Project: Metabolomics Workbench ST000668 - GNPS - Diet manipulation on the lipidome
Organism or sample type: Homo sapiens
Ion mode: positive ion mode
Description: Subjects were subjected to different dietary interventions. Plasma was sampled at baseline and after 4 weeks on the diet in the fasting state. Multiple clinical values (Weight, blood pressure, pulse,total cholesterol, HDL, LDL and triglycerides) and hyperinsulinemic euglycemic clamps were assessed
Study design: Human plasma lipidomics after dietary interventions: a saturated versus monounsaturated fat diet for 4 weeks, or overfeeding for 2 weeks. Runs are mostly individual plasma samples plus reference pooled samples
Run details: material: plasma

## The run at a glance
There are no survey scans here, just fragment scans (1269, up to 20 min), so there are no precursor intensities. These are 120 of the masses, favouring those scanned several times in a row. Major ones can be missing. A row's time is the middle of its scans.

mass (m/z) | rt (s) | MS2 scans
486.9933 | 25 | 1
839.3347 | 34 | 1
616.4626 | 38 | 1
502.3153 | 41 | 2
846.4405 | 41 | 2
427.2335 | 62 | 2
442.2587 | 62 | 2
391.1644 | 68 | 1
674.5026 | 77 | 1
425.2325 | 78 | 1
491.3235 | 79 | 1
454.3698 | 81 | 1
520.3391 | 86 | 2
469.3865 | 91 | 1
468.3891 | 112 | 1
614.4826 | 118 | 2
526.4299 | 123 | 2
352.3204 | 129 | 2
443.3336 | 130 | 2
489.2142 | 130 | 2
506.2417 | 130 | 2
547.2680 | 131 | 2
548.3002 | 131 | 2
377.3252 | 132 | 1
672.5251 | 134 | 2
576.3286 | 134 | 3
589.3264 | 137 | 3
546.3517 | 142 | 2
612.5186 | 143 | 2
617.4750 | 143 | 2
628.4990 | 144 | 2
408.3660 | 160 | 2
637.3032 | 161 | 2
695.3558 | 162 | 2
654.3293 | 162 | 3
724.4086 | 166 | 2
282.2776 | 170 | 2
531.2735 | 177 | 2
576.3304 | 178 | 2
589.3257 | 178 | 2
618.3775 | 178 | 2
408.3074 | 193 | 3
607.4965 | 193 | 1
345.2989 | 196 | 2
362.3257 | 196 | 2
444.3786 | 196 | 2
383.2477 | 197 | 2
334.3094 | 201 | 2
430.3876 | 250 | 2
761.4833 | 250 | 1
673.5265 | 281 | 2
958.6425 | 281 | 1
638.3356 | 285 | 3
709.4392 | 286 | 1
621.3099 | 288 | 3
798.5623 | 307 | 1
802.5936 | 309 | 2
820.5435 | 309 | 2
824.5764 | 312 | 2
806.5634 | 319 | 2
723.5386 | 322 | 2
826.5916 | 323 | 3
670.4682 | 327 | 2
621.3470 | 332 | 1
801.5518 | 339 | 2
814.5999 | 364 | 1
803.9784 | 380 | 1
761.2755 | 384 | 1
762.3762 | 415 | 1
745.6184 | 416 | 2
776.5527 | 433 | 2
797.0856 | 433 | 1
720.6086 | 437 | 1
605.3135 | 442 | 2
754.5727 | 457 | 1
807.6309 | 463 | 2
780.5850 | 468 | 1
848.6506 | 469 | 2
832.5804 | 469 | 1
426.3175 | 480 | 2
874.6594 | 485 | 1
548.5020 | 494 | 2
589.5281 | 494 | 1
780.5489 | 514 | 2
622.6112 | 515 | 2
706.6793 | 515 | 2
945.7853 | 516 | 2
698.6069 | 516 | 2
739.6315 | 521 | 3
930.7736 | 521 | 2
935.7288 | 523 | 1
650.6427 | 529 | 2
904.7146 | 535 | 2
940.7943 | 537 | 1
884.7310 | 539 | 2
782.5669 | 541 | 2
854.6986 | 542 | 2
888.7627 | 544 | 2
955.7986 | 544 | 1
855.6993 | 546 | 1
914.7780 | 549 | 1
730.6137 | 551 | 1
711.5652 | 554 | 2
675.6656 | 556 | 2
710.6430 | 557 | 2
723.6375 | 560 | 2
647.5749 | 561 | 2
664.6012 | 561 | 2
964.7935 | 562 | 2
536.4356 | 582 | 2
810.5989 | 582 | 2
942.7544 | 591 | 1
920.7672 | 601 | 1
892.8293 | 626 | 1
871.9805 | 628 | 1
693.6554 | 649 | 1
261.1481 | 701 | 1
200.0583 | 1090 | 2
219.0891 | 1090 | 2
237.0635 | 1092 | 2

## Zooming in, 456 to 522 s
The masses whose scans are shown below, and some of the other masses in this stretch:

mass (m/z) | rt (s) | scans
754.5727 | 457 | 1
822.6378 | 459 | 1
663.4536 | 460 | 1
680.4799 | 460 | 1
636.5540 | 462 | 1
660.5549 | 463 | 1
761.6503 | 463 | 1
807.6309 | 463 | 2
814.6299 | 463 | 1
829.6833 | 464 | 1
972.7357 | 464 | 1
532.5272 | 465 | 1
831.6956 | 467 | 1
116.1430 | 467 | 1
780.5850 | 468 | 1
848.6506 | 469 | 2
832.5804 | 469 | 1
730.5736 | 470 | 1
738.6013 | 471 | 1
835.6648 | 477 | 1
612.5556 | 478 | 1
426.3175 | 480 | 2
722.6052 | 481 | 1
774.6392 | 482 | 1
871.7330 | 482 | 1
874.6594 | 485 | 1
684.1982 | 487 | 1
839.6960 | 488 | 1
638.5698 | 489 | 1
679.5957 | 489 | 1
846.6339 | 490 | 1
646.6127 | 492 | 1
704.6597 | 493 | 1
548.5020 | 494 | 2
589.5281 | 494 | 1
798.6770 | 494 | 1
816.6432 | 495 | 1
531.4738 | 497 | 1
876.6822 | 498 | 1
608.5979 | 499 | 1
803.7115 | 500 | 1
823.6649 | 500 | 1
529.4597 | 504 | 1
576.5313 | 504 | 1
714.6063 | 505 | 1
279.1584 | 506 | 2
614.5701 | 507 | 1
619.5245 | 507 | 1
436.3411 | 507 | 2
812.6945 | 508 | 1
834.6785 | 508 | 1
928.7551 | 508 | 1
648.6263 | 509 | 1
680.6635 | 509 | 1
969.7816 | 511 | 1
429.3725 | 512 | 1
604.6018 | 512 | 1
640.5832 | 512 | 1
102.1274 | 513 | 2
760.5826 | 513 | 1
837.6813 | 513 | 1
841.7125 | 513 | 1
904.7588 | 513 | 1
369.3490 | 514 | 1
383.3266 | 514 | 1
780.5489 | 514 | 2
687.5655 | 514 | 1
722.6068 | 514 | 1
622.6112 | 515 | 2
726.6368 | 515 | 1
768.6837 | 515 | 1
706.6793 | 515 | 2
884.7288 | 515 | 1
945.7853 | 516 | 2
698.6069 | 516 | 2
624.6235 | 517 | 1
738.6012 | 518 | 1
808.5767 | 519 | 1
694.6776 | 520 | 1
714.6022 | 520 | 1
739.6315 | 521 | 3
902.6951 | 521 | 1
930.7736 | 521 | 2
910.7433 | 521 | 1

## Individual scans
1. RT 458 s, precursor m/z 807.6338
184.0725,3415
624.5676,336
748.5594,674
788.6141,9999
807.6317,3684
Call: Tentatively the lipid SM 42:5;O2 (C47H87N2O6P, [M+H]+).
Annotated peaks:
m/z 184.0725 C5H15NO4P+
m/z 748.5594 C44H79NO6P+ (loss of C3H9N)
m/z 788.6141 C47H85N2O5P+•
m/z 807.6317 C47H88N2O6P+ precursor

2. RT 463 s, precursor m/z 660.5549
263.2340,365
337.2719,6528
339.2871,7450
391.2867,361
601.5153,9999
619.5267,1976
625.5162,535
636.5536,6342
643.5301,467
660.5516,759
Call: The ion is C41H74NO5+. Class: Glycerolipids.
Annotated peaks:
m/z 337.2719 C21H37O3+
m/z 339.2871 C21H39O3+
m/z 601.5153 C39H69O4+ (loss of C2H5NO)
m/z 619.5267 C39H71O5+ (loss of C2H3N)
m/z 625.5162 C41H69O4+ (loss of H2O + NH3)
m/z 643.5301 C41H71O5+ (loss of NH3)
m/z 660.5516 C41H74NO5+ precursor

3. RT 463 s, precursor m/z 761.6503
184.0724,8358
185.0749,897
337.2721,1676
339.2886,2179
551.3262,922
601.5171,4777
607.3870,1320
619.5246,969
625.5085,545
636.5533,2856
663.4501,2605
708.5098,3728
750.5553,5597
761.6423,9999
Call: Lipid: SM 38:0;O2 (C43H89N2O6P, [M+H]+).
Annotated peaks:
m/z 184.0724 C5H15NO4P+
m/z 337.2721 C21H37O3+
m/z 339.2886 C21H39O3+
m/z 761.6423 C43H90N2O6P+ precursor

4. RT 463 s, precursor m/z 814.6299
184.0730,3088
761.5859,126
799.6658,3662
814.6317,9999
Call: [M+H]+ of PC 38:2, C46H88NO8P (rule-based lipid annotation).
Annotated peaks:
m/z 184.0730 C5H15NO4P+
m/z 814.6317 C46H89NO8P+ precursor

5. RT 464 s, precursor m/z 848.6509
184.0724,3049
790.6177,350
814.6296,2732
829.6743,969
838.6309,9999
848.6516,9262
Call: Ion formula probably C50H91NO7P+. A better scan would help confirm this.

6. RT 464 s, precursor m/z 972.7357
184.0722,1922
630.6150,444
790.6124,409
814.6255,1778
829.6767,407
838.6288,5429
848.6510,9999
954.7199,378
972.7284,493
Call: Likely the lipid Hex2Cer 42:2;O2 (C54H101NO13, [M+H]+).
Annotated peaks:
m/z 630.6150 C42H80NO2+
m/z 814.6255 C42H88NO13+ (loss of C12H14)
m/z 829.6767 C48H93O10+ (loss of C6H9NO3)
m/z 838.6288 C52H86O8+•
m/z 972.7284 C54H102NO13+ precursor

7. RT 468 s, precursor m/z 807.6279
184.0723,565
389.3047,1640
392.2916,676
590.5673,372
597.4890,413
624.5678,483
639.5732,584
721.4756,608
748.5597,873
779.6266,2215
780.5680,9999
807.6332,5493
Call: Ion formula probably C45H89N2NaO6P+. A better scan would help confirm this.

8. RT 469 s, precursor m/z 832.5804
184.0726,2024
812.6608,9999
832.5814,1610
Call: Ion formula probably C46H84NNaO8P+. Another ion of the same compound would help confirm this. Some main peaks are unassigned, so the spectrum may be mixed.

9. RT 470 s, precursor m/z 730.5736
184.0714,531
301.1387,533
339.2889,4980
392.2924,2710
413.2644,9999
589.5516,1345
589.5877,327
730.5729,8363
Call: The ion is C41H81NO7P+. Class: Glycerophospholipids.
Annotated peaks:
m/z 301.1387 C11H26O7P+
m/z 339.2889 C21H39O3+
m/z 413.2644 C19H42O7P+
m/z 589.5516 C39H73O3+ (loss of C2H8NO4P)
m/z 730.5729 C41H81NO7P+ precursor

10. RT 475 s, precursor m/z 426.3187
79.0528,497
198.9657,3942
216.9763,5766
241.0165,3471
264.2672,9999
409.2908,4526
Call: Precursor loses NH3 to 409.2908, C6H10O5 to 264.2672.

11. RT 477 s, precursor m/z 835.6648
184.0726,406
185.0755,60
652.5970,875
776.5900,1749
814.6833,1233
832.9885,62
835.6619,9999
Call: [M+Na]+ of SM 42:2;O2, C47H93N2O6P.
Annotated peaks:
m/z 776.5900 C44H84NNaO6P+ (loss of C3H9N)
m/z 835.6619 C47H93N2NaO6P+ precursor

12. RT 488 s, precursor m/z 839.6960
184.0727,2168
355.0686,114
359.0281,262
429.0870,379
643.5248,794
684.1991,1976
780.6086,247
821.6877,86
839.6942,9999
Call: SM 44:3;O2, C49H95N2O6P, [M+H]+; sphingomyelin by its class-specific fragments. Only the total of carbons and double bonds is known.
Annotated peaks:
m/z 184.0727 C5H15NO4P+
m/z 839.6942 C49H96N2O6P+ precursor

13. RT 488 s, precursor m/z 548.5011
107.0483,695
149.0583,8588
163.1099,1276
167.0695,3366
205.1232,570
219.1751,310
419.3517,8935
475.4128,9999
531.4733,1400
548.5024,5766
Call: [M+NH4]+ of C35H62O3; probably Irganox 1076, CCCCCCCCCCCCCCCCCCOC(=O)CCc1cc(C(C)(C)C)c(O)c(C(C)(C)C)c1 or a near isomer. Class: Fatty Acyls.
Annotated peaks:
m/z 107.0483 C7H7O+
m/z 149.0583 C9H9O2+
m/z 167.0695 C9H11O3+
m/z 419.3517 C27H47O3+ (loss of C8H19N)
m/z 475.4128 C31H55O3+ (loss of C4H11N)
m/z 531.4733 C35H63O3+ (loss of NH3)
m/z 548.5024 C35H66NO3+ precursor

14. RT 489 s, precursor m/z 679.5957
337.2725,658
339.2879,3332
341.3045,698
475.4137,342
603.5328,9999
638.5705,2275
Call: The ion is C41H79N2O5+. Another ion of the same compound would help confirm this.
Annotated peaks:
m/z 337.2725 C21H37O3+
m/z 339.2879 C21H39O3+
m/z 341.3045 C21H41O3+
m/z 603.5328 C39H71O4+ (loss of C2H8N2O)
m/z 638.5705 C39H76NO5+ (loss of C2H3N)

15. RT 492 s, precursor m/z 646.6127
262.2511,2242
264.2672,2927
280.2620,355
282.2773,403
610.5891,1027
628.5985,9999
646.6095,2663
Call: The ion is C42H80NO3+. Class: Sphingolipids.
Annotated peaks:
m/z 262.2511 C18H32N+
m/z 264.2672 C18H34N+
m/z 282.2773 C18H36NO+
m/z 610.5891 C42H76NO+ (loss of 2 H2O)
m/z 628.5985 C42H78NO2+ (loss of H2O)
m/z 646.6095 C42H80NO3+ precursor

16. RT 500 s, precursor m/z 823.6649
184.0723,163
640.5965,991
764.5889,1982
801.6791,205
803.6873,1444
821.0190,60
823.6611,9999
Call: Likely formula C46H93N2O6P ([M+Na]+, ion C46H93N2NaO6P+). Class: Sphingolipids.
Annotated peaks:
m/z 764.5889 C43H84NNaO6P+ (loss of C3H9N)
m/z 823.6611 C46H93N2NaO6P+ precursor

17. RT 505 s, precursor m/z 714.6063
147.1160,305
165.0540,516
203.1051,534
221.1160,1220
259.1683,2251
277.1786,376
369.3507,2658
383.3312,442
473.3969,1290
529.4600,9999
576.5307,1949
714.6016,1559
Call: Formula candidates: C45H80NO5+, score 0.22.

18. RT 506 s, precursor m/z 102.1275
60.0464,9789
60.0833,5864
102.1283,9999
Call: Ion formula probably C6H16N+. Some main peaks are unassigned, so the spectrum may be mixed.

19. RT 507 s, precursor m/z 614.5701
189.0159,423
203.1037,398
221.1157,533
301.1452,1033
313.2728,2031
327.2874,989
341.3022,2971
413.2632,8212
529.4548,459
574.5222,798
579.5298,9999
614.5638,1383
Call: Lipid: DG 34:0 (C37H72O5, [M+NH4]+).
Annotated peaks:
m/z 313.2728 C19H37O3+
m/z 327.2874 C20H39O3+
m/z 341.3022 C21H41O3+
m/z 579.5298 C37H71O4+ (loss of H2O + NH3)
m/z 614.5638 C37H76NO5+ precursor

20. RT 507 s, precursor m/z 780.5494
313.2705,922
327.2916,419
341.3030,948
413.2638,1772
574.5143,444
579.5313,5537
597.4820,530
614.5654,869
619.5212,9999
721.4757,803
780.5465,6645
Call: Ion formula probably C42H80NNaO8P+.
Annotated peaks:
m/z 341.3030 C21H41O3+
m/z 614.5654 C37H77NO3P+ (loss of C5H3NaO5)
m/z 619.5212 C39H72O3P+ (loss of C3H8NNaO5)
m/z 721.4757 C39H71NaO8P+ (loss of C3H9N)
m/z 780.5465 C42H80NNaO8P+ precursor

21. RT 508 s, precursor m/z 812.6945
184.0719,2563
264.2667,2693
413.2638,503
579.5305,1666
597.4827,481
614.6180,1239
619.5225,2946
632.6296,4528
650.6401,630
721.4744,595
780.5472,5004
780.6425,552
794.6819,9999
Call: Likely formula C48H93NO8 ([M+H]+, ion C48H94NO8+). Class: Sphingolipids.
Annotated peaks:
m/z 264.2667 C18H34N+
m/z 579.5305 C37H71O4+
m/z 614.6180 C42H80NO+ (loss of C6H14O7)
m/z 632.6296 C42H82NO2+ (loss of C6H12O6)
m/z 650.6401 C42H84NO3+ (loss of C6H10O5)
m/z 794.6819 C48H92NO7+ (loss of H2O)

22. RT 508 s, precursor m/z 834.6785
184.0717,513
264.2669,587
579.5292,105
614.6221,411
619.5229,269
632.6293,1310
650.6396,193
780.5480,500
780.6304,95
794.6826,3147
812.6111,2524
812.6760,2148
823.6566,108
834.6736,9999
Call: Comes out with scan 21, and together they fit one molecule, C48H93NO8, as [M+H]+ there and [M+Na]+ here. [M+Na]+ of HexCer 42:1;O2, C48H93NO8. Another ion of the same compound would help confirm this.
Annotated peaks:
m/z 619.5229 C37H72NaO5+
m/z 650.6396 C42H84NO3+ (loss of C6H9NaO5)
m/z 834.6736 C48H93NNaO8+ precursor

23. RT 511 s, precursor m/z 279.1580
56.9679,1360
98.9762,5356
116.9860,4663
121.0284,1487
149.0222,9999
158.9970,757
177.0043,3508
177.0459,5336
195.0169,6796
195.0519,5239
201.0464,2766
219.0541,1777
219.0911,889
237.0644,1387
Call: Likely formula C16H22O4 ([M+H]+, ion C16H23O4+). Some main peaks are unassigned, so the spectrum may be mixed.

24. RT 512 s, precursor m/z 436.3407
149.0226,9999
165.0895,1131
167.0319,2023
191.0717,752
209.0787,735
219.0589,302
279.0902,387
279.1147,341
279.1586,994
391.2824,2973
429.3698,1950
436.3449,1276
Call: Likely formula C26H42O4 ([M+NH4]+, ion C26H46NO4+). A better scan would help confirm this.
Annotated peaks:
m/z 149.0226 C8H5O3+
m/z 165.0895 C10H13O2+
m/z 279.1586 C16H23O4+ (loss of C10H23N)
m/z 391.2824 C24H39O4+ (loss of C2H7N)
m/z 436.3449 C26H46NO4+ precursor

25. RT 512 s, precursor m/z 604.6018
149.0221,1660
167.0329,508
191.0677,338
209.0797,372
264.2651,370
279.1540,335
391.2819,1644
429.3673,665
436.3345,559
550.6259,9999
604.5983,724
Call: Ion formula probably C40H78NO2+. A better scan would help confirm this. Some main peaks are unassigned, so the spectrum may be mixed.

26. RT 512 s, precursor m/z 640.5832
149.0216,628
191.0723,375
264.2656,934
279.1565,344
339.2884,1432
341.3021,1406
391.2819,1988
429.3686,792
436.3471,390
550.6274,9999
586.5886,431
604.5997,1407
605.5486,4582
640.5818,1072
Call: The ion is C39H78NO5+. Some main peaks are unassigned, so the spectrum may be mixed.

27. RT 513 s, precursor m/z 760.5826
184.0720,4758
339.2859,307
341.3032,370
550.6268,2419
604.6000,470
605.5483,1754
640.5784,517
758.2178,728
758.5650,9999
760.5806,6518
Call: The ion is C42H83NO8P+.

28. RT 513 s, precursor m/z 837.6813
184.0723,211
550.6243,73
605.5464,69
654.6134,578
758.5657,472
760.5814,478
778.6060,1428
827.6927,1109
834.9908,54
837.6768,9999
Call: Likely formula C47H95N2O6P ([M+Na]+, ion C47H95N2NaO6P+). Class: Sphingolipids.
Annotated peaks:
m/z 550.6243 C38H80N+
m/z 778.6060 C44H86NNaO6P+ (loss of C3H9N)
m/z 837.6768 C47H95N2NaO6P+ precursor

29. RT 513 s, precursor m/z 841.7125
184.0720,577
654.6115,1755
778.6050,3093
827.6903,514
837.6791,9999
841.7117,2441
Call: Ion formula probably C49H98N2O6P+. Some main peaks are unassigned, so the spectrum may be mixed.

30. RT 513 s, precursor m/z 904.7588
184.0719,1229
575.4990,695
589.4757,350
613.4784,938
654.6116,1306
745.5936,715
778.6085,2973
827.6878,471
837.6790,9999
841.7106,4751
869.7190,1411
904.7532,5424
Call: The ion is C55H102NO8+.

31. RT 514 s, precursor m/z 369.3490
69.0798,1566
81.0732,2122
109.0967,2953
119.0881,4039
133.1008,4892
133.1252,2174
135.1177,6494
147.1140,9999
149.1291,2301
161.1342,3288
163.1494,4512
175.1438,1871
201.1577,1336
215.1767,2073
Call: Fragments with one fitting formula: 133.1008 C10H13+.

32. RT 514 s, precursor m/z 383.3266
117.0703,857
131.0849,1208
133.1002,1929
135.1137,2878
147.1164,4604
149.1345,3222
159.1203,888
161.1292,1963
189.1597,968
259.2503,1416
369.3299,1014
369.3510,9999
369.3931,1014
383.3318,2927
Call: Fragments with one fitting formula: 147.1164 C11H15+, 133.1002 C10H13+, 131.0849 C10H11+, 117.0703 C9H9+.

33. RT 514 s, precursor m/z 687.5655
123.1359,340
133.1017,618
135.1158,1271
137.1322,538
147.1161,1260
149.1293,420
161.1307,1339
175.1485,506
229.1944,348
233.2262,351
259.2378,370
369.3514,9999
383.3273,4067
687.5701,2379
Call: Ion formula probably C42H80KO4+. Another ion of the same compound would help confirm this.
Annotated peaks:
m/z 133.1017 C10H13+
m/z 135.1158 C10H15+
m/z 137.1322 C10H17+
m/z 147.1161 C11H15+
m/z 175.1485 C13H19+
m/z 369.3514 C27H45+
m/z 687.5701 C42H80KO4+ precursor

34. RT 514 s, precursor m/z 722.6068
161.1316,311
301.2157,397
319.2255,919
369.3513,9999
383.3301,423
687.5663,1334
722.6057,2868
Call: [M+NH4]+ of CE 20:4;O2, C47H76O4.
Annotated peaks:
m/z 319.2255 C20H31O3+
m/z 369.3513 C27H45+
m/z 383.3301 C27H43O+
m/z 687.5663 C47H75O3+ (loss of H2O + NH3)
m/z 722.6057 C47H80NO4+ precursor

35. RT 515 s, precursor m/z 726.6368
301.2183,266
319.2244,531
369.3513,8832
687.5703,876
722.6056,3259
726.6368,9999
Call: Ion formula probably C47H84NO4+. A better scan would help confirm this.
Annotated peaks:
m/z 319.2244 C20H31O3+
m/z 369.3513 C27H45+
m/z 726.6368 C47H84NO4+ precursor

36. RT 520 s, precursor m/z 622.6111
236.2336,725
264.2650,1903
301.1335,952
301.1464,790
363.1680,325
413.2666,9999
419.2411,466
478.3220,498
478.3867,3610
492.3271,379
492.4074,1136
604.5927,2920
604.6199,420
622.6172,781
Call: Ion formula probably C40H80NO3+. Some main peaks are unassigned, so the spectrum may be mixed.

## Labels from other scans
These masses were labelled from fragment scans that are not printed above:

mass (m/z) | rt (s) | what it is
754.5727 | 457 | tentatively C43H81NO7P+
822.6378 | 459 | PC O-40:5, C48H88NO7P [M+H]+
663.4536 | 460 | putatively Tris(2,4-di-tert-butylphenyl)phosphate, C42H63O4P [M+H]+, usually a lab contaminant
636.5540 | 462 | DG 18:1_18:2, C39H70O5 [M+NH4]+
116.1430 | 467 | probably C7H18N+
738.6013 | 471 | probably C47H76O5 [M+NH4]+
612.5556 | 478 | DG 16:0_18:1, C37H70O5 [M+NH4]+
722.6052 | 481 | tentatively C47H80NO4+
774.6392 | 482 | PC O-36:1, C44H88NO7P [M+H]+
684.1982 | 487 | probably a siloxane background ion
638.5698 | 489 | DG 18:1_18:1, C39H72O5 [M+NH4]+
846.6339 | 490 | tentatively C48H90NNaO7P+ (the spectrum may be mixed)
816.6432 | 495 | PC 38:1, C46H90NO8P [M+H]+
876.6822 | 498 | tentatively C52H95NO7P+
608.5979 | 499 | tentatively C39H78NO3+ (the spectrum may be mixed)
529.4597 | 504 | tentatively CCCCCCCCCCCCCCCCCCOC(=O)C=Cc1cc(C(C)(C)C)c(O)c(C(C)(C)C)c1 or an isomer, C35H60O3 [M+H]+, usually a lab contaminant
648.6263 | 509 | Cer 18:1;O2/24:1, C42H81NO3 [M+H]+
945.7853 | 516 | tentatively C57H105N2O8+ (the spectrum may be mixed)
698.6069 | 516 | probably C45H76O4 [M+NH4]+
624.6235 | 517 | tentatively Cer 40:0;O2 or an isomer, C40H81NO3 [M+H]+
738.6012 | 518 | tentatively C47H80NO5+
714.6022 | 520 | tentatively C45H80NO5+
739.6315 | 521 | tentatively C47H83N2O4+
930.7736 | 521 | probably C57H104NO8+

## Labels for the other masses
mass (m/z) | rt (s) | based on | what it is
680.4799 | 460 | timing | probably [M+NH4]+ of the molecule that gives 663.4536 (putatively Tris(2,4-di-tert-butylphenyl)phosphate), usually a lab contaminant
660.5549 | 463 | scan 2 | C41H74NO5+
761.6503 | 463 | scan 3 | SM 38:0;O2, C43H89N2O6P [M+H]+
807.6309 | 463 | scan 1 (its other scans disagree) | tentatively SM 42:5;O2, C47H87N2O6P [M+H]+
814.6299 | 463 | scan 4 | PC 38:2, C46H88NO8P [M+H]+
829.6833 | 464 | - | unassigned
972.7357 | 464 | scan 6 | likely Hex2Cer 42:2;O2, C54H101NO13 [M+H]+
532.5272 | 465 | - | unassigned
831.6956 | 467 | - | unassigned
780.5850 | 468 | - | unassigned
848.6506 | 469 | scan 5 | tentatively C50H91NO7P+
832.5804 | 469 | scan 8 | tentatively C46H84NNaO8P+ (the spectrum may be mixed)
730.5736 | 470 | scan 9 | C41H81NO7P+
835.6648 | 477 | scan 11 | SM 42:2;O2, C47H93N2O6P [M+Na]+
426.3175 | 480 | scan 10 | unassigned
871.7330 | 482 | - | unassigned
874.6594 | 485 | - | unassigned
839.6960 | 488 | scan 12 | SM 44:3;O2, C49H95N2O6P [M+H]+
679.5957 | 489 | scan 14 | probably C41H79N2O5+
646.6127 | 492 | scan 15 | C42H80NO3+
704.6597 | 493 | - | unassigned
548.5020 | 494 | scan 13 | likely Irganox 1076 or an isomer, C35H62O3 [M+NH4]+, usually a lab contaminant
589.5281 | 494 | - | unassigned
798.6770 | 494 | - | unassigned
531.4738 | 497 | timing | probably [M+H]+ of the molecule that gives 548.5020 (likely Irganox 1076 or an isomer), usually a lab contaminant
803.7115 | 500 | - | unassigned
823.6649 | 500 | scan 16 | probably C46H93N2O6P [M+Na]+
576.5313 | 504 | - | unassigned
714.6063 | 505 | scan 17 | unassigned
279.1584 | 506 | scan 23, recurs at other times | probably C16H22O4 [M+H]+ (the spectrum may be mixed) (perhaps background, or a peak's tail)
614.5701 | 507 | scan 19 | DG 34:0, C37H72O5 [M+NH4]+
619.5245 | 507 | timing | probably [M+Na]+ of the molecule that gives 614.5701 (DG 34:0)
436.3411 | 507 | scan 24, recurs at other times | probably C26H42O4 [M+NH4]+ (perhaps background, or a peak's tail)
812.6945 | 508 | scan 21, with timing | probably [M+H]+ of the molecule that gives 834.6785 (likely HexCer 42:1;O2)
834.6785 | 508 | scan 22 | likely HexCer 42:1;O2, C48H93NO8 [M+Na]+
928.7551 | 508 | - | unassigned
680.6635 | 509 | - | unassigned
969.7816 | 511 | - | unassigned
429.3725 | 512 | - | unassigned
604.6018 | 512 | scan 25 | tentatively C40H78NO2+ (the spectrum may be mixed)
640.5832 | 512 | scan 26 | probably C39H78NO5+ (the spectrum may be mixed)
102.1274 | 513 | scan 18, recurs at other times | tentatively C6H16N+ (the spectrum may be mixed) (perhaps background, or a peak's tail)
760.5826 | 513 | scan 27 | probably C42H83NO8P+
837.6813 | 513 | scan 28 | probably C47H95N2O6P [M+Na]+
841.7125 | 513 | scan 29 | tentatively C49H98N2O6P+ (the spectrum may be mixed)
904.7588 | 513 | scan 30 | probably C55H102NO8+
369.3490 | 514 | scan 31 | unassigned
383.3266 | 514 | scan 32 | unassigned
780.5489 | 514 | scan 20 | tentatively C42H80NNaO8P+
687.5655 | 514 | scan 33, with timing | tentatively C42H80KO4+, though it may just be [M+H-H2O]+ of the molecule that gives 722.6068 (CE 20:4;O2)
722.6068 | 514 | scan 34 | CE 20:4;O2, C47H76O4 [M+NH4]+
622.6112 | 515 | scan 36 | tentatively C40H80NO3+ (the spectrum may be mixed)
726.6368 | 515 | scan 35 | tentatively C47H84NO4+
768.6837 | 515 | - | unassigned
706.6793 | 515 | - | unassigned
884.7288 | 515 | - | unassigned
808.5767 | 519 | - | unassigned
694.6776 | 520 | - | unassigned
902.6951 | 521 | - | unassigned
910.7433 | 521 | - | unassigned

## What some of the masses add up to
- At 460 s, 2 masses probably come from one molecule, putatively Tris(2,4-di-tert-butylphenyl)phosphate (C42H63O4P), usually a lab contaminant: 663.4536 [M+H]+ and 680.4799 [M+NH4]+.
- At 494 s, 2 masses probably come from one molecule, likely Irganox 1076 or an isomer (C35H62O3), usually a lab contaminant: 548.5020 [M+NH4]+ and 531.4738 [M+H]+.
- At 507 s, 2 masses probably come from one molecule, DG 34:0 (C37H72O5): 614.5701 [M+NH4]+ and 619.5245 [M+Na]+.
- At 508 s, 2 masses probably come from one molecule, likely HexCer 42:1;O2 (C48H93NO8): 834.6785 [M+Na]+ and 812.6945 [M+H]+.